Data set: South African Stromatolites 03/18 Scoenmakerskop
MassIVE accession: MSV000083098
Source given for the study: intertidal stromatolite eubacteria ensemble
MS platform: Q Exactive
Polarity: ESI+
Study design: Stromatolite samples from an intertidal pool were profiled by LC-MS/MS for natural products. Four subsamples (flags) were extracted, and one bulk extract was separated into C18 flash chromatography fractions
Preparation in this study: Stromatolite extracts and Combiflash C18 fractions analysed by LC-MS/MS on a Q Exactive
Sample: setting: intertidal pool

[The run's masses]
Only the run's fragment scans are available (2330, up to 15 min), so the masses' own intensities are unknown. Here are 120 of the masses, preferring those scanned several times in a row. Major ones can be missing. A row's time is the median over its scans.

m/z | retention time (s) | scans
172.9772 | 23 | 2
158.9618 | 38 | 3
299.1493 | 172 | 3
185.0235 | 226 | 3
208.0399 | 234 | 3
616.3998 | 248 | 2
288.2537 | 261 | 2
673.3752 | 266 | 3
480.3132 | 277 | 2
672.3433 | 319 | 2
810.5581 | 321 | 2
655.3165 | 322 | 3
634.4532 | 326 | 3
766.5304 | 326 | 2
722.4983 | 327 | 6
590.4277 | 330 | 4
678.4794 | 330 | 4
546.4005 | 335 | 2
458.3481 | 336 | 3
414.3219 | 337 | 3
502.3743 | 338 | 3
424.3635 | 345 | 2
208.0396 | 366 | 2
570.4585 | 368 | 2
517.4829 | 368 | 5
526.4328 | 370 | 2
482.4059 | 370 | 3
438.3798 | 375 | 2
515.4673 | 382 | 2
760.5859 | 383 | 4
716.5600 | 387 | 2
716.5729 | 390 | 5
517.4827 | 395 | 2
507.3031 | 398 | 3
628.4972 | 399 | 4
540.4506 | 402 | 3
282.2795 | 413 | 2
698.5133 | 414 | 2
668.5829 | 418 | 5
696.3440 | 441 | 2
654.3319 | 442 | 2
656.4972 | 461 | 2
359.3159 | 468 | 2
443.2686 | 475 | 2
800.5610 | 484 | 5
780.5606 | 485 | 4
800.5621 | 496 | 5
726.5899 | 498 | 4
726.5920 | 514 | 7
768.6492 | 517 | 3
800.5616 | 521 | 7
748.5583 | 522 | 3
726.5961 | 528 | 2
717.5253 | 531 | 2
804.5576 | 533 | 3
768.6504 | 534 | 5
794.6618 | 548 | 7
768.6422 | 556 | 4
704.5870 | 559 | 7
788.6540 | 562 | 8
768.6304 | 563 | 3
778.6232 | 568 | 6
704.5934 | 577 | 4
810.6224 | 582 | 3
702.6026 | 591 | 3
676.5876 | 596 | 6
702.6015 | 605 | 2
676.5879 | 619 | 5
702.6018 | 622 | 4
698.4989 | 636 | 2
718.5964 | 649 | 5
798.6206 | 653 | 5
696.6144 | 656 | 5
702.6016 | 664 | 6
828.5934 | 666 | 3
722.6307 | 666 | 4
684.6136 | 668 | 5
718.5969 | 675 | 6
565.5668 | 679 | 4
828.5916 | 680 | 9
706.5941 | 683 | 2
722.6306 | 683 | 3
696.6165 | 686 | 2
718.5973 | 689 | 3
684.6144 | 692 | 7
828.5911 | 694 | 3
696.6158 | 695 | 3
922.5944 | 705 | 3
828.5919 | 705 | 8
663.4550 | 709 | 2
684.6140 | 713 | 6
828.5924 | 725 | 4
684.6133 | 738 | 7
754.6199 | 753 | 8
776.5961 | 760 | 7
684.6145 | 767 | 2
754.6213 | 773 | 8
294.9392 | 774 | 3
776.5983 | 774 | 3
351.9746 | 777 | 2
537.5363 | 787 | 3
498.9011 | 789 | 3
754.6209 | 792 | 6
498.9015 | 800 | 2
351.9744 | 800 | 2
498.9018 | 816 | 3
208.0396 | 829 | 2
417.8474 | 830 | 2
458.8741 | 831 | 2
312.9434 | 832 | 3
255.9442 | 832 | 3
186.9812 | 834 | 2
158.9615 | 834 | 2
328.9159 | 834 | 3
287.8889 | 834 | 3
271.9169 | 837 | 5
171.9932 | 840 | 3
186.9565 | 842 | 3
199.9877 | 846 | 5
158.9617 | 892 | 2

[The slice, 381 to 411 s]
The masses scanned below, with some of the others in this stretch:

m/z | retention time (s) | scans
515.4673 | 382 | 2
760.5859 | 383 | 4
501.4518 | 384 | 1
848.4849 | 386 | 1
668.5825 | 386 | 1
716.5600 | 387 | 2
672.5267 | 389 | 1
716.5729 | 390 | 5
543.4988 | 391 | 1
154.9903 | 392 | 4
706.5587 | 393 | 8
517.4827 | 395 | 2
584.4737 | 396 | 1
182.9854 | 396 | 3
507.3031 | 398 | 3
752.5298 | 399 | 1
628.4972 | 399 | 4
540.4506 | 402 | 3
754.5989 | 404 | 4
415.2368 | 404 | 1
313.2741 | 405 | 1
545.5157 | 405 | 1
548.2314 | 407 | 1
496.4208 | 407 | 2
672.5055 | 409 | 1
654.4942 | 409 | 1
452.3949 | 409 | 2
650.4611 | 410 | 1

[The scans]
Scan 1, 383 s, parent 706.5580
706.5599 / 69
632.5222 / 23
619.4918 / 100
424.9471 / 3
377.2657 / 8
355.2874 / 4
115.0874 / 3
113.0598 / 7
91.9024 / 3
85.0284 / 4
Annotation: Best ion formula, uncertain: C40H77NNaO7+.
Peak formulas, by exact mass:
706.5599 C40H77NNaO7+ precursor
632.5222 C37H71NNaO5+
377.2657 C21H38NaO4+
113.0598 C6H9O2+
85.0284 C4H5O2+

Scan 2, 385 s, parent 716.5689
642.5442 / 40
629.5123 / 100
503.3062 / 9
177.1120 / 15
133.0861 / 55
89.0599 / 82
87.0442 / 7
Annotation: By mass alone: 133.0861 C6H13O3+, 89.0599 C4H9O2+, 87.0442 C4H7O2+.

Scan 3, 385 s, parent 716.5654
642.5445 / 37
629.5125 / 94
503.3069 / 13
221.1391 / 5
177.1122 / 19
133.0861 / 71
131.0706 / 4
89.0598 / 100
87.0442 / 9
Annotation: By mass alone: 133.0861 C6H13O3+, 89.0598 C4H9O2+, 87.0442 C4H7O2+.

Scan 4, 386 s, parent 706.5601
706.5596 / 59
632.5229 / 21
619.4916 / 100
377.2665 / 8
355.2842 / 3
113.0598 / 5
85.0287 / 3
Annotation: Best ion formula, uncertain: C40H77NNaO7+.
Peak formulas, by exact mass:
706.5596 C40H77NNaO7+ precursor
632.5229 C37H71NNaO5+
377.2665 C21H38NaO4+
113.0598 C6H9O2+

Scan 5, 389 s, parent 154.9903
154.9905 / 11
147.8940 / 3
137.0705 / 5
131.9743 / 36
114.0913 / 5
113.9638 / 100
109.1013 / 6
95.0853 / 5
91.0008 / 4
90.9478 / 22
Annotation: Likely iron adduct ion: FeC4H7N2O+.

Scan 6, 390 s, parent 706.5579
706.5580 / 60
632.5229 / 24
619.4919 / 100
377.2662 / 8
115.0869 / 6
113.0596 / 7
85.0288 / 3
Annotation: Best ion formula, uncertain: C40H77NNaO7+.
Peak formulas, by exact mass:
706.5580 C40H77NNaO7+ precursor
632.5229 C37H71NNaO5+
377.2662 C21H38NaO4+
113.0596 C6H9O2+

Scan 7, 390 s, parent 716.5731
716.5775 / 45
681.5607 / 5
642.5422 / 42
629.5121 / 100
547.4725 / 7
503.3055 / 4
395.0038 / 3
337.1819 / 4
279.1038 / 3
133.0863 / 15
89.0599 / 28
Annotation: By mass alone: 133.0863 C6H13O3+, 89.0599 C4H9O2+.

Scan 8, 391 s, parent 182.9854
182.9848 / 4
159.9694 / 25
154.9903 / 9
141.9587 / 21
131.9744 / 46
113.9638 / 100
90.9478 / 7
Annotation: Reads as inorganic or metal-containing ion.

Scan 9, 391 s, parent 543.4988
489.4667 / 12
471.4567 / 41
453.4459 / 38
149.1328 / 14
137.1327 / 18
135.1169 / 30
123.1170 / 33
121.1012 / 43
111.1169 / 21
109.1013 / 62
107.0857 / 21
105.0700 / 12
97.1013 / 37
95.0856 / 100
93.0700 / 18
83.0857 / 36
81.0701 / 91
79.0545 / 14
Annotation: Ion C33H67O5+, likely [M+H]+ of C33H66O5; structure open.
Structure candidates for C33H66O5 [M+H]+, most likely first:
2-[2,2,3,3-tetrakis(2-hydroxyethyl)cyclotricosyl]ethanol, OCCC1CCCCCCCCCCCCCCCCCCCCC(CCO)(CCO)C1(CCO)CCO 0.13
cyclotritriacontane-1,1,2,2,3-pentol, OC1CCCCCCCCCCCCCCCCCCCCCCCCCCCCCCC(O)(O)C1(O)O 0.10
[2,2,3,3-tetrakis(hydroxymethyl)cyclooctacosyl]methanol, OCC1CCCCCCCCCCCCCCCCCCCCCCCCCC(CO)(CO)C1(CO)CO 0.07
none of these 0.70
Peak formulas, by exact mass:
489.4667 C33H61O2+
471.4567 C33H59O+
453.4459 C33H57+
149.1328 C11H17+
137.1327 C10H17+
135.1169 C10H15+
123.1170 C9H15+
121.1012 C9H13+
111.1169 C8H15+
109.1013 C8H13+
107.0857 C8H11+
105.0700 C8H9+
97.1013 C7H13+
95.0856 C7H11+
93.0700 C7H9+
83.0857 C6H11+
81.0701 C6H9+
79.0545 C6H7+

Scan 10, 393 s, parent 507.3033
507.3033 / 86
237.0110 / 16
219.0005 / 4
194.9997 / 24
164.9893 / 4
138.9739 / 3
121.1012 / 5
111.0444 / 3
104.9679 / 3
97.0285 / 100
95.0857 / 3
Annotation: By mass alone: 97.0285 C5H5O2+. Tentative formulas, best first: C22H43N4O9+, score 0.19.

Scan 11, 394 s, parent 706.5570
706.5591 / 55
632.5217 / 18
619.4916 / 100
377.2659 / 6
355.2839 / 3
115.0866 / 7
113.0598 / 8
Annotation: Best ion formula, uncertain: C40H77NNaO7+.
Peak formulas, by exact mass:
706.5591 C40H77NNaO7+ precursor
632.5217 C37H71NNaO5+
377.2659 C21H38NaO4+
113.0598 C6H9O2+

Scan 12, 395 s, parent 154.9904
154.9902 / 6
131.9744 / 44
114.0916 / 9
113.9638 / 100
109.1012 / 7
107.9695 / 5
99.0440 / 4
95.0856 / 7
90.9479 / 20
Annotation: Likely iron adduct ion: FeC4H7N2O+.

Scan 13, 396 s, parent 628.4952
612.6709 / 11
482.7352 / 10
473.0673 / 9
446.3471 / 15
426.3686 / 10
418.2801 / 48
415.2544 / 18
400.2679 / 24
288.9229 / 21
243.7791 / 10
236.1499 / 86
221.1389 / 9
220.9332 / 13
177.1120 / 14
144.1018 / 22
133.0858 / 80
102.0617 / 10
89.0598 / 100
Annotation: Best ion formula, uncertain: C39H66NO5+.
Peak formulas, by exact mass:
236.1499 C10H22NO5+
144.1018 C7H14NO2+

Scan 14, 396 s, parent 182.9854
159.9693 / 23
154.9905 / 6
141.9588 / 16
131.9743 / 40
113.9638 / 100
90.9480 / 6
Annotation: Reads as inorganic or metal-containing ion.

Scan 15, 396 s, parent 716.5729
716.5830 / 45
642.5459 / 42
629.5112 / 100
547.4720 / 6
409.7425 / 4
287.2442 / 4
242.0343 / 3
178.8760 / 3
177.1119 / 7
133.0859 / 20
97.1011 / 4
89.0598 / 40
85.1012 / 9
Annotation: By mass alone: 133.0859 C6H13O3+, 89.0598 C4H9O2+, 85.1012 C6H13+.

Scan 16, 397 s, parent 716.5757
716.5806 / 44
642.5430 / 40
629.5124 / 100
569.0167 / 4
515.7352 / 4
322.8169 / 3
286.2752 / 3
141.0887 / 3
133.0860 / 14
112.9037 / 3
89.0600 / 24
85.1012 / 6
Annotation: By mass alone: 133.0860 C6H13O3+, 89.0600 C4H9O2+, 85.1012 C6H13+.

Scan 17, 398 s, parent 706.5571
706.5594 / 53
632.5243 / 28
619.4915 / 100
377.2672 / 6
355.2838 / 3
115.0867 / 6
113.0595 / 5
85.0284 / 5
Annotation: Best ion formula, uncertain: C40H77NNaO7+.
Peak formulas, by exact mass:
706.5594 C40H77NNaO7+ precursor
377.2672 C21H38NaO4+
113.0595 C6H9O2+
85.0284 C4H5O2+

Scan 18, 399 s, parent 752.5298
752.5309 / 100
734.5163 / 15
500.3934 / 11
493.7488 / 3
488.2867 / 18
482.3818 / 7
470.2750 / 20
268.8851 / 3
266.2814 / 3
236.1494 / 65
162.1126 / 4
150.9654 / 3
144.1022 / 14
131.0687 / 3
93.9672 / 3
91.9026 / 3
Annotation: Tentative formulas, best first: C40H75NNaO10+, score 0.83. The first would be C40H75NO10 as [M+Na]+. Under C40H75NNaO10+: peaks explained: 734.5163 C40H73NNaO9+, 488.2867 C24H42NO9+, 482.3818 C26H53NNaO5+, 236.1494 C10H22NO5+, 162.1126 C7H16NO3+, 144.1022 C7H14NO2+.

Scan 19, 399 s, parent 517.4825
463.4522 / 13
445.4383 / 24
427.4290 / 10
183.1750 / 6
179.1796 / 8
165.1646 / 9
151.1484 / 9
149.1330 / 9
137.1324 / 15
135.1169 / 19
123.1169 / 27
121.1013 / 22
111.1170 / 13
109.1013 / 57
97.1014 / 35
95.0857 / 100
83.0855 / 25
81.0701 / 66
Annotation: Ion C31H65O5+, likely [M+H]+ of C31H64O5; structure open. Likely class: Fatty Acyls.
Peak formulas, by exact mass:
463.4522 C31H59O2+
427.4290 C31H55+
183.1750 C12H23O+
179.1796 C13H23+
165.1646 C12H21+
151.1484 C11H19+
149.1330 C11H17+
137.1324 C10H17+
135.1169 C10H15+
123.1169 C9H15+
121.1013 C9H13+
111.1170 C8H15+
109.1013 C8H13+
97.1014 C7H13+
95.0857 C7H11+
83.0855 C6H11+
81.0701 C6H9+

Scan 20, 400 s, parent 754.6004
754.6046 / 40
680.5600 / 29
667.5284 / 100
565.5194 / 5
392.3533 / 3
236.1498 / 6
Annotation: Tentative formulas, best first: C47H80NO6+, score 0.55. Under C47H80NO6+: fragments: 680.5600 C44H74NO4+, 667.5284 C43H71O5+, 565.5194 C36H69O4+, 236.1498 C10H22NO5+.

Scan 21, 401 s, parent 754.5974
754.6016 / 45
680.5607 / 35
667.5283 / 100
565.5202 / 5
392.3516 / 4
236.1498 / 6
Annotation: Tentative formulas, best first: C47H80NO6+, score 0.29.

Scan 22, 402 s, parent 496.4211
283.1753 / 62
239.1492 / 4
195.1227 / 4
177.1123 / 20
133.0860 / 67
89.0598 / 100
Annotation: Ion C26H58NO7+, likely [M+NH4]+ of C26H54O7; structure open.
Peak formulas, by exact mass:
283.1753 C12H27O7+
239.1492 C10H23O6+

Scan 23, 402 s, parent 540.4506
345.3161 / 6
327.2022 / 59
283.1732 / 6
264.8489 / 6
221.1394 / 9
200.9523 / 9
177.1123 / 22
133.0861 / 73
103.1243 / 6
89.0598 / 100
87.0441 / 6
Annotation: [M+NH4]+ of C28H58O8; a weak lead is CCCCCCCCCCCCCCOCCOCCOCCOCCOCCOCCOCCO or something close to it.
Peak formulas, by exact mass:
327.2022 C14H31O8+
87.0441 C4H7O2+

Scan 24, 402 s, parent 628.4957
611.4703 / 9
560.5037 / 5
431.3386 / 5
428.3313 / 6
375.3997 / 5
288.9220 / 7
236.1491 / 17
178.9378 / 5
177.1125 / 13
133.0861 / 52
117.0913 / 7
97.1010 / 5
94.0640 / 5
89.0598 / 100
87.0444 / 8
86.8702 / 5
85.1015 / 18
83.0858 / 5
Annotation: By mass alone: 133.0861 C6H13O3+, 117.0913 C6H13O2+, 97.1010 C7H13+, 89.0598 C4H9O2+, 87.0444 C4H7O2+, 85.1015 C6H13+.

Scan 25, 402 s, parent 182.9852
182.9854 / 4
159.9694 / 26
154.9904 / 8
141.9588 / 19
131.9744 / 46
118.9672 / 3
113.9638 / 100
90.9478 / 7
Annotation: Reads as inorganic or metal-containing ion.

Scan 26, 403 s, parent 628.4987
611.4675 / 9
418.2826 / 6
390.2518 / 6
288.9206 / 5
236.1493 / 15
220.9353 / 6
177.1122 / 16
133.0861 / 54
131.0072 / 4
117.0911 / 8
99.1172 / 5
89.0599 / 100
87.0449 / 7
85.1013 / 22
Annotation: [M+NH4]+ of C32H66O10; a weak lead is CCCCCCCCCCCCCCOCCOCCOCCOCCOCCOCCOCCOCCOCCO or something close to it.
Peak formulas, by exact mass:
236.1493 C10H22NO5+
177.1122 C8H17O4+
133.0861 C6H13O3+
117.0911 C6H13O2+
99.1172 C7H15+
89.0599 C4H9O2+
87.0449 C4H7O2+
85.1013 C6H13+

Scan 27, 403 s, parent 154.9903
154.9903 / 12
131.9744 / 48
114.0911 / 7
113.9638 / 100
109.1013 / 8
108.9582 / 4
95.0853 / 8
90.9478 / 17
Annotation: Likely iron adduct ion: FeC4H7N2O+.

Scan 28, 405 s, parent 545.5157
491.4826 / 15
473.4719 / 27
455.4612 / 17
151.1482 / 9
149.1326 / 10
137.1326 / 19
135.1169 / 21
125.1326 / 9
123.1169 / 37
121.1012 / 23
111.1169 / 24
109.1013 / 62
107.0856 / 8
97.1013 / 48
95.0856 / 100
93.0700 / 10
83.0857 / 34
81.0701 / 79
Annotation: Ion C33H69O5+, likely [M+H]+ of C33H68O5; structure open.
Peak formulas, by exact mass:
491.4826 C33H63O2+
473.4719 C33H61O+
455.4612 C33H59+
151.1482 C11H19+
149.1326 C11H17+
137.1326 C10H17+
135.1169 C10H15+
125.1326 C9H17+
123.1169 C9H15+
121.1012 C9H13+
111.1169 C8H15+
109.1013 C8H13+
107.0856 C8H11+
97.1013 C7H13+
95.0856 C7H11+
93.0700 C7H9+
83.0857 C6H11+
81.0701 C6H9+

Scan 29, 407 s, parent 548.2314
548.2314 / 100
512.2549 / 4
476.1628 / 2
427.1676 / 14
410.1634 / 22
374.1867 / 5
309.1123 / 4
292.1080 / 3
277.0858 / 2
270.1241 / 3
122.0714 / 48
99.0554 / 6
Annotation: By mass alone: 122.0714 C6H8N3+, 99.0554 C4H7N2O+.

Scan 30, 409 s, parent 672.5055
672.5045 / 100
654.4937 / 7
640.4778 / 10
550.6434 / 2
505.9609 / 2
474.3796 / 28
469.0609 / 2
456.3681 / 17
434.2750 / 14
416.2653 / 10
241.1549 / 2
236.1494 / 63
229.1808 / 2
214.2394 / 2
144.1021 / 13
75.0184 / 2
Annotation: C37H70NO9+ fits the precursor's mass; [M+H]+ of C37H69NO9. Structure not assigned.
Peak formulas, by exact mass:
672.5045 C37H70NO9+ precursor
654.4937 C37H68NO8+
640.4778 C36H66NO8+
474.3796 C26H52NO6+
456.3681 C26H50NO5+
434.2750 C21H40NO8+
416.2653 C21H38NO7+
236.1494 C10H22NO5+
144.1021 C7H14NO2+

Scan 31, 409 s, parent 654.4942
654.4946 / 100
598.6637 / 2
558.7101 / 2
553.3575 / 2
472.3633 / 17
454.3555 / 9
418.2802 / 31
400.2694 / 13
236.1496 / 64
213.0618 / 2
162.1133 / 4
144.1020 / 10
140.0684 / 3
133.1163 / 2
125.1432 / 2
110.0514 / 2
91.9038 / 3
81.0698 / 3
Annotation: Comes out with scan 30, and together they fit one molecule, C37H69NO9, as [M+H]+ there and [M+H-H2O]+ here. Without that clue: By mass alone: 162.1133 C7H16NO3+, 144.1020 C7H14NO2+.

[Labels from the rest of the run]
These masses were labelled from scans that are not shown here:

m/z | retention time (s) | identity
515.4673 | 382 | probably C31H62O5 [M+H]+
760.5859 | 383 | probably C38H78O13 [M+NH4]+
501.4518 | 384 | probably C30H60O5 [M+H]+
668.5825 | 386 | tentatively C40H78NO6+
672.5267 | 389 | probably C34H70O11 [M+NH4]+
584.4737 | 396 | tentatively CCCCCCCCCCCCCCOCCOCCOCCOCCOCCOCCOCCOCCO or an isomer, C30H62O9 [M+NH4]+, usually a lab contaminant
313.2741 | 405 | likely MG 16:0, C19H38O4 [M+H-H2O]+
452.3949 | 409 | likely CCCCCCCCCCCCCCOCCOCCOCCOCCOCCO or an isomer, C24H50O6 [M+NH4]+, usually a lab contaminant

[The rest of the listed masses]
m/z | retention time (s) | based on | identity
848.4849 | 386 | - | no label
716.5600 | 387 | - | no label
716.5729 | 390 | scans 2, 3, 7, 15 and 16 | no label
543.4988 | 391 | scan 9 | probably C33H66O5 [M+H]+
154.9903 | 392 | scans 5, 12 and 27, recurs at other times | probably an iron adduct ion (perhaps background, or a peak's tail)
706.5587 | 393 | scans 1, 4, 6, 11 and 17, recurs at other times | tentatively C40H77NNaO7+ (perhaps background, or a peak's tail)
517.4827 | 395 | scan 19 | probably C31H64O5 [M+H]+
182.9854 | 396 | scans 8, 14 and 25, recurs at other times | probably an inorganic or metal-containing ion (perhaps background, or a peak's tail)
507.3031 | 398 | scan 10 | no label
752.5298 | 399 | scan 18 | no label
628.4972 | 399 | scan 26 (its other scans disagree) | tentatively CCCCCCCCCCCCCCOCCOCCOCCOCCOCCOCCOCCOCCOCCO or an isomer, C32H66O10 [M+NH4]+, usually a lab contaminant
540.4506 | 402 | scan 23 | tentatively CCCCCCCCCCCCCCOCCOCCOCCOCCOCCOCCOCCO or an isomer, C28H58O8 [M+NH4]+, usually a lab contaminant
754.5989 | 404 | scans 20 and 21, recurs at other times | no label (perhaps background, or a peak's tail)
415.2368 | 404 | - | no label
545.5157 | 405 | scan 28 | probably C33H68O5 [M+H]+
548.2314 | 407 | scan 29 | no label
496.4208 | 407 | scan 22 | probably C26H54O7 [M+NH4]+
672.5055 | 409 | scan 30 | probably C37H69NO9 [M+H]+
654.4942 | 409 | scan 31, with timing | probably [M+H-H2O]+ of the molecule that gives 672.5055 (C37H69NO9)
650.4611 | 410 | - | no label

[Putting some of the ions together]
- At 409 s, 2 masses probably come from one molecule, C37H69NO9: 672.5055 [M+H]+ and 654.4942 [M+H-H2O]+.